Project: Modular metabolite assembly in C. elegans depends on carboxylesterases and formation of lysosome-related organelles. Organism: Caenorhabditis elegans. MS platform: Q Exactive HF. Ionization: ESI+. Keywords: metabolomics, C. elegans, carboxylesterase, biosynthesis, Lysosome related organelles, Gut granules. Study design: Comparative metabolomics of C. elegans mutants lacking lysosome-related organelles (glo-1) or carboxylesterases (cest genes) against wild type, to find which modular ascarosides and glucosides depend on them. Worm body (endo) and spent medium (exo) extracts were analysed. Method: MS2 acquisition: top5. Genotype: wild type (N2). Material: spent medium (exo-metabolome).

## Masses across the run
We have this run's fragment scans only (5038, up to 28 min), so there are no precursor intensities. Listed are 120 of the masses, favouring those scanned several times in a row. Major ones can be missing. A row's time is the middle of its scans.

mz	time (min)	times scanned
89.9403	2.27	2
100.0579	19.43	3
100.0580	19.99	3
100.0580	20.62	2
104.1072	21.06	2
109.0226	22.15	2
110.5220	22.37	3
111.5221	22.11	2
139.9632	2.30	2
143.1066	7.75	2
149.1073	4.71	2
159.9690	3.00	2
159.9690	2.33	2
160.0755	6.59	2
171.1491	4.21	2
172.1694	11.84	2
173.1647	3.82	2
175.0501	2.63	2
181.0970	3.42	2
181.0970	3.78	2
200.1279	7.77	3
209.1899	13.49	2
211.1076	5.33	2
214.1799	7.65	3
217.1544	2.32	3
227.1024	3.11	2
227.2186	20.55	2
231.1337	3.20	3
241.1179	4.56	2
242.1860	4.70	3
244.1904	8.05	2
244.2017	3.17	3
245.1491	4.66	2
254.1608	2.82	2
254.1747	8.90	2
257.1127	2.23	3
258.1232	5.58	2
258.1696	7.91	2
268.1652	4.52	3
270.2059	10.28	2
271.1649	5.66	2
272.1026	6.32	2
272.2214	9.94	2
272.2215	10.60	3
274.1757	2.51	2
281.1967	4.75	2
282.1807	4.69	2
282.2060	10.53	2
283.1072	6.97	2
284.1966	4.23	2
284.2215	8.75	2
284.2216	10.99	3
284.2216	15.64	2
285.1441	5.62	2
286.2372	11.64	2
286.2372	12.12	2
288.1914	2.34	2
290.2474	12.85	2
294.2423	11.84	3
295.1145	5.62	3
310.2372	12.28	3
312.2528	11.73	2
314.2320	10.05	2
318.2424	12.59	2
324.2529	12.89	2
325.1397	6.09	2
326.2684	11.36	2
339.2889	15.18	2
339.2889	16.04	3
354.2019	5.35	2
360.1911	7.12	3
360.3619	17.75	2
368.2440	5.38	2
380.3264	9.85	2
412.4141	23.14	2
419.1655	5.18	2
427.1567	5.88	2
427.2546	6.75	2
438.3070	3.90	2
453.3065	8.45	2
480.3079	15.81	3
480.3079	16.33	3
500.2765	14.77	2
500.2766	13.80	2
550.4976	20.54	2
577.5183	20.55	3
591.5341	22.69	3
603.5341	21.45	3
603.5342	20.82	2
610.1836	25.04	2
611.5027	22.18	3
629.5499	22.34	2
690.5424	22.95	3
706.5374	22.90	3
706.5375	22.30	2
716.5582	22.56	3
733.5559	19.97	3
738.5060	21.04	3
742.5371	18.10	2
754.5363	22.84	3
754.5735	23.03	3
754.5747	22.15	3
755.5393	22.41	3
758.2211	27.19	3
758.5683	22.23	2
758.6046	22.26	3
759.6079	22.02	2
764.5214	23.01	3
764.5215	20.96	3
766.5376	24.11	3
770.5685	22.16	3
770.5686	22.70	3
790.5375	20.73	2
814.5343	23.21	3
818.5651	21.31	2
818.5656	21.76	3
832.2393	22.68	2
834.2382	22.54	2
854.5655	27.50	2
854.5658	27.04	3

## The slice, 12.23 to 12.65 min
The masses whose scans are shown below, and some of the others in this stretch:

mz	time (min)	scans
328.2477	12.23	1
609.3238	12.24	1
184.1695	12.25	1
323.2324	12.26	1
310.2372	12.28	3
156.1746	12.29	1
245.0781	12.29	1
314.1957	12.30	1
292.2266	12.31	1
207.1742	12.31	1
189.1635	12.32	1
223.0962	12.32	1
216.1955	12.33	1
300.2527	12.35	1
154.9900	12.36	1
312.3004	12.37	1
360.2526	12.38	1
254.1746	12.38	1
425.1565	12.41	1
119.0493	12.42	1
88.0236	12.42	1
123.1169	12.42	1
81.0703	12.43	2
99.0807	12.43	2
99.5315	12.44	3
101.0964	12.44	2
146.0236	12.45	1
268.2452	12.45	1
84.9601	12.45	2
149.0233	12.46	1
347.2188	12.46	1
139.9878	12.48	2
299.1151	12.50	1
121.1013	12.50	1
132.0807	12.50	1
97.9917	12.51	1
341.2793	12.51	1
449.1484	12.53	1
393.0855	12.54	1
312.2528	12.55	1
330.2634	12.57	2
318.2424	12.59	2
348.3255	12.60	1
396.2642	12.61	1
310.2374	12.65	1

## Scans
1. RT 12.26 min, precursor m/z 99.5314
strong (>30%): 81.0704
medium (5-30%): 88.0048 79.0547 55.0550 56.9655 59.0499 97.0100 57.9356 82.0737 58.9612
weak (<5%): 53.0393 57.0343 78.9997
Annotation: Unknown.

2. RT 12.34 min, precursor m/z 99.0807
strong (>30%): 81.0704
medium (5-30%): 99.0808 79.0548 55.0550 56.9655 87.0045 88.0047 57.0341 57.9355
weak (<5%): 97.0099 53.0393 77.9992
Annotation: C6H11O+; most likely C6H10O as [M+H]+. No structure assigned.
Peak formulas, by exact mass: 55.0550: C4H7+ loss of C2H4O; 57.0341: C3H5O+ loss of C3H6; 81.0704: C6H9+ loss of H2O; 99.0808: precursor
Possible structures for C6H10O [M+H]+ (probability): Cyclohexanone, O=C1CCCCC1, p=0.10; not listed, p=0.90

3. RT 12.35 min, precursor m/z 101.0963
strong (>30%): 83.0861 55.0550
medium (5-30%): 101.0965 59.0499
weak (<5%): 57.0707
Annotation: C6H13O+; most likely C6H12O as [M+H]+. No structure assigned.
Peak formulas, by exact mass: 55.0550: C4H7+ loss of C2H6O; 59.0499: C3H7O+ loss of C3H6; 83.0861: C6H11+ loss of H2O; 101.0965: precursor
Possible structures for C6H12O [M+H]+ (probability): Ethyl isopropyl ketone, CCC(=O)C(C)C, p=0.12; Methyl isobutyl ketone, CC(=O)CC(C)C, p=0.03; not listed, p=0.85

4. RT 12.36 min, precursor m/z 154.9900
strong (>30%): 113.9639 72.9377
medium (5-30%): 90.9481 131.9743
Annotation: Likely inorganic or metal-containing ion.

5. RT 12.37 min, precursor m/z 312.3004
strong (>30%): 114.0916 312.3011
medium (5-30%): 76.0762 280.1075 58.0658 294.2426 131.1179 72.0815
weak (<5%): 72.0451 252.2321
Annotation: Candidate ion formulas, none certain: C18H38N3O+ 0.83. If right, neutral C18H37N3O, [M+H]+. Under C18H38N3O+: fragment formulas: 131.1179 C6H15N2O+, 114.0916 C6H12NO+, 76.0762 C3H10NO+, 72.0815 C4H10N+, 72.0451 C3H6NO+, 58.0658 C3H8N+.

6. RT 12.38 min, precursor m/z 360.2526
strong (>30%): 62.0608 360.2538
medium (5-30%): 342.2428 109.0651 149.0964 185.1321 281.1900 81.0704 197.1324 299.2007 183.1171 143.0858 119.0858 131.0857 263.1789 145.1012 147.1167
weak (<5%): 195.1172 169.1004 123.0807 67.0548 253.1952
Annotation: Ion formula C22H34NO3+; adduct and structure open.
Peak formulas, by exact mass: 62.0608: C2H8NO+; 67.0548: C5H7+; 81.0704: C6H9+; 109.0651: C7H9O+; 119.0858: C9H11+; 123.0807: C8H11O+; 131.0857: C10H11+; 143.0858: C11H11+; 145.1012: C11H13+; 147.1167: C11H15+; 149.0964: C10H13O+; 183.1171: C14H15+; 185.1321: C14H17+; 195.1172: C15H15+; 197.1324: C15H17+; 253.1952: C19H25+; 281.1900: C20H25O+; 299.2007: C20H27O2+ loss of C2H7NO; 342.2428: C22H32NO2+ loss of H2O; 360.2538: precursor

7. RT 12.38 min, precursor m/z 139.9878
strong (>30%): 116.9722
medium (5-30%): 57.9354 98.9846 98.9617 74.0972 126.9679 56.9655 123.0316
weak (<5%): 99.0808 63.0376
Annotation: Likely inorganic or metal-containing ion.

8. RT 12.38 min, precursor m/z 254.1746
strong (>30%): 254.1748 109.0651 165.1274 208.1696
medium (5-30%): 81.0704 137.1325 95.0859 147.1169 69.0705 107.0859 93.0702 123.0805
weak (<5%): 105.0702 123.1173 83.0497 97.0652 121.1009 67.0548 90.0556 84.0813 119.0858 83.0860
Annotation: Ion formula C14H24NO3+; adduct and structure open.
Peak formulas, by exact mass: 67.0548: C5H7+; 69.0705: C5H9+; 81.0704: C6H9+; 83.0497: C5H7O+; 83.0860: C6H11+; 84.0813: C5H10N+; 90.0556: C3H8NO2+; 93.0702: C7H9+; 95.0859: C7H11+; 97.0652: C6H9O+; 105.0702: C8H9+; 107.0859: C8H11+; 109.0651: C7H9O+; 119.0858: C9H11+; 121.1009: C9H13+; 123.0805: C8H11O+; 123.1173: C9H15+; 137.1325: C10H17+; 147.1169: C11H15+; 165.1274: C11H17O+ loss of C3H7NO2; 208.1696: C13H22NO+ loss of CH2O2; 254.1748: precursor

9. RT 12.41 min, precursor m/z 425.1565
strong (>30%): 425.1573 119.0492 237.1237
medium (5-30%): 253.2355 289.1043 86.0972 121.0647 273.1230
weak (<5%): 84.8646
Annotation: Fragments with one fitting formula: 121.0647 C8H9O+, 86.0972 C5H12N+.

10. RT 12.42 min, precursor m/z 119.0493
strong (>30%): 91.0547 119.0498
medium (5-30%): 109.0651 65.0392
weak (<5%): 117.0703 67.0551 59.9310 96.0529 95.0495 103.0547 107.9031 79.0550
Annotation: Ion formula C8H7O+; adduct and structure open.
Peak formulas, by exact mass: 65.0392: C5H5+ loss of C3H2O; 91.0547: C7H7+ loss of CO; 119.0498: precursor

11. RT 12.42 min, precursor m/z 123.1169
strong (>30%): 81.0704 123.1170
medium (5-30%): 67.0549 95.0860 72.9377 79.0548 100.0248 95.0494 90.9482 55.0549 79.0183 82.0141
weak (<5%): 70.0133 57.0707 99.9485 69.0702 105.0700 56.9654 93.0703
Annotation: Ion formula C9H15+; adduct and structure open.
Peak formulas, by exact mass: 55.0549: C4H7+ loss of C5H8; 57.0707: C4H9+ loss of C5H6; 67.0549: C5H7+ loss of C4H8; 79.0548: C6H7+ loss of C3H8; 81.0704: C6H9+ loss of C3H6; 95.0860: C7H11+ loss of C2H4; 123.1170: precursor

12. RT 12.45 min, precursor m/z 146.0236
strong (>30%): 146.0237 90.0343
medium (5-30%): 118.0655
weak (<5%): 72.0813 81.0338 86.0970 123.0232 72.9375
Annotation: Ion formula C8H4NO2+; adduct and structure open.
Peak formulas, by exact mass: 90.0343: C6H4N+ loss of C2O2; 146.0237: precursor

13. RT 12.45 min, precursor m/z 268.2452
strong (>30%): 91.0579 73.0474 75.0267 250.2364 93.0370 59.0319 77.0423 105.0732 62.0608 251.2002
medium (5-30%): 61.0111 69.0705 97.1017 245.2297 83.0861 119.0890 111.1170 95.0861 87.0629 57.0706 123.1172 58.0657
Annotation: Losses from the precursor: H2O to 250.2364. Fragments with one fitting formula: 58.0657 C3H8N+, 57.0706 C4H9+.

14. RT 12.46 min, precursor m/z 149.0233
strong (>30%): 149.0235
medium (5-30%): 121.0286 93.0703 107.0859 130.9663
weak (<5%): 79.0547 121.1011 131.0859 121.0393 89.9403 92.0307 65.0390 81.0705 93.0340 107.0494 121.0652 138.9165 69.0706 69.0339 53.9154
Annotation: Ion formula C8H5O3+; adduct and structure open.

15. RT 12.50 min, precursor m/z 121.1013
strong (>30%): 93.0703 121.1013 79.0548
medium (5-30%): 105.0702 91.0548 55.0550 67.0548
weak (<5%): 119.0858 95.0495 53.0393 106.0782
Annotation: Ion formula C9H13+; adduct and structure open.
Peak formulas, by exact mass: 55.0550: C4H7+ loss of C5H6; 67.0548: C5H7+ loss of C4H6; 79.0548: C6H7+ loss of C3H6; 91.0548: C7H7+ loss of C2H6; 93.0703: C7H9+ loss of C2H4; 105.0702: C8H9+ loss of CH4; 121.1013: precursor

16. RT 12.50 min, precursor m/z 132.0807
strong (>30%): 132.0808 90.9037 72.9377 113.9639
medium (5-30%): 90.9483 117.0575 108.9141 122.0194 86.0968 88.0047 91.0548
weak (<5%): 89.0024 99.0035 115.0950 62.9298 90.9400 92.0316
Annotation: Tentative composition C9H10N+. Some main peaks are unassigned, so the spectrum may be mixed.

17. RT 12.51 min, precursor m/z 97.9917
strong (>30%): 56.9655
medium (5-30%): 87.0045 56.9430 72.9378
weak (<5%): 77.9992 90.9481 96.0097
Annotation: Likely inorganic or metal-containing ion.

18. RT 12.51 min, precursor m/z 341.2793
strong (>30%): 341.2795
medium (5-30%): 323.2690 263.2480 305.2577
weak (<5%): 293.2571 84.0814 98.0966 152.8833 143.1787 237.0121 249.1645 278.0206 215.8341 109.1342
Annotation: Tentative composition C19H37N2O3+.

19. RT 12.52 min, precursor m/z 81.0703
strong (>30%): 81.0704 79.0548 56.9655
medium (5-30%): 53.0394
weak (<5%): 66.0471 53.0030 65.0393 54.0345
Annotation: Losses from the precursor: C2H4 to 53.0394. Fragments with one fitting formula: 79.0548 C6H7+.

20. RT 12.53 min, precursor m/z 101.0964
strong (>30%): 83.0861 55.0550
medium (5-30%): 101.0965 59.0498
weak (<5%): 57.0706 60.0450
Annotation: C6H13O+; most likely C6H12O as [M+H]+. No structure assigned.
Peak formulas, by exact mass: 55.0550: C4H7+ loss of C2H6O; 59.0498: C3H7O+ loss of C3H6; 83.0861: C6H11+ loss of H2O; 101.0965: precursor

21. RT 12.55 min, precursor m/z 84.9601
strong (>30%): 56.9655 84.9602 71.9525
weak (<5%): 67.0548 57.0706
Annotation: Likely inorganic or metal-containing ion.

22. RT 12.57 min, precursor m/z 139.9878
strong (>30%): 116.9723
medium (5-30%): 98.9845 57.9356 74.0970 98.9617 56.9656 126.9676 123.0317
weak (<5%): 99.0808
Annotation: Likely inorganic or metal-containing ion.

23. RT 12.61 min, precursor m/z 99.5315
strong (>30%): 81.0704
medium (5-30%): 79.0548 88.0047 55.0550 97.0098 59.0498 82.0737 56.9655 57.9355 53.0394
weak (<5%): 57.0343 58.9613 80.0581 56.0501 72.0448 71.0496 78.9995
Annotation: No annotation.

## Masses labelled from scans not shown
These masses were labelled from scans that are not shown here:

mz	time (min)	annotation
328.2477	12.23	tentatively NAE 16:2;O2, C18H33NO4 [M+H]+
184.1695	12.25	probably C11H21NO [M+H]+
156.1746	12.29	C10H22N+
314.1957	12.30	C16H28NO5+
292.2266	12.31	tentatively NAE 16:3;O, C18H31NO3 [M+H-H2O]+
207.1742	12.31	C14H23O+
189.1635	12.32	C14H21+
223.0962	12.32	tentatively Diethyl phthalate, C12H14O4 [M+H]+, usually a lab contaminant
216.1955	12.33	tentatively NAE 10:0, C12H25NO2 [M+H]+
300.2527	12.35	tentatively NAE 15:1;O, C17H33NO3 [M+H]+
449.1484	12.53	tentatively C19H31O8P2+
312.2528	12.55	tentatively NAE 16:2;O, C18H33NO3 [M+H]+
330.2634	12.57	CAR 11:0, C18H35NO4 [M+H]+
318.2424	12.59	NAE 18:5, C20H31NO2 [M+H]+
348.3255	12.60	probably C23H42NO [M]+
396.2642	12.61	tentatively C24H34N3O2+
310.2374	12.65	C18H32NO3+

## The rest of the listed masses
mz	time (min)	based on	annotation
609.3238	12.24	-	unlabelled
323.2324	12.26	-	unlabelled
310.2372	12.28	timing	probably [M+H-H2O]+ of the molecule that gives 328.2477 (tentatively NAE 16:2;O2)
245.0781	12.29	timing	probably [M+Na]+ of the molecule that gives 223.0962 (tentatively Diethyl phthalate), usually a lab contaminant
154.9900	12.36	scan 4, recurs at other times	probably an inorganic or metal-containing ion (perhaps background, or a peak's tail)
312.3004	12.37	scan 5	unlabelled
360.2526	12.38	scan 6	C22H34NO3+
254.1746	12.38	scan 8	C14H24NO3+
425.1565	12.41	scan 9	unlabelled
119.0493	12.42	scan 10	C8H7O+
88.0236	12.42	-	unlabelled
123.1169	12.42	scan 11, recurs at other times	C9H15+ (perhaps background, or a peak's tail)
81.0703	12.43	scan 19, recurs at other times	unlabelled (perhaps background, or a peak's tail)
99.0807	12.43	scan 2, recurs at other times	probably C6H10O [M+H]+ (perhaps background, or a peak's tail)
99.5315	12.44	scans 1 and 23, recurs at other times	unlabelled (perhaps background, or a peak's tail)
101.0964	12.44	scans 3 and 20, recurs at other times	probably C6H12O [M+H]+ (perhaps background, or a peak's tail)
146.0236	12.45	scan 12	C8H4NO2+
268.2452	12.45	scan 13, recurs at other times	unlabelled (perhaps background, or a peak's tail)
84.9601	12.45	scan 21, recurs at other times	probably an inorganic or metal-containing ion (perhaps background, or a peak's tail)
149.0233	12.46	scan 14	probably C8H5O3+
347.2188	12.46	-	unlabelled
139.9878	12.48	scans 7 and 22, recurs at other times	probably an inorganic or metal-containing ion (perhaps background, or a peak's tail)
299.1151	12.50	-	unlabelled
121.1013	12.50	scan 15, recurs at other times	C9H13+ (perhaps background, or a peak's tail)
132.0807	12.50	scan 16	tentatively C9H10N+ (the spectrum may be mixed)
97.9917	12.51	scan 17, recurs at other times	probably an inorganic or metal-containing ion (perhaps background, or a peak's tail)
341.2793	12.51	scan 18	tentatively C19H37N2O3+
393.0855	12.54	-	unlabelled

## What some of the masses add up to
- At 12.23 min, 2 masses probably come from one molecule, tentatively NAE 16:2;O2 (C18H33NO4): 328.2477 [M+H]+ and 310.2372 [M+H-H2O]+.
- At 12.32 min, 2 masses probably come from one molecule, tentatively Diethyl phthalate (C12H14O4), usually a lab contaminant: 223.0962 [M+H]+ and 245.0781 [M+Na]+.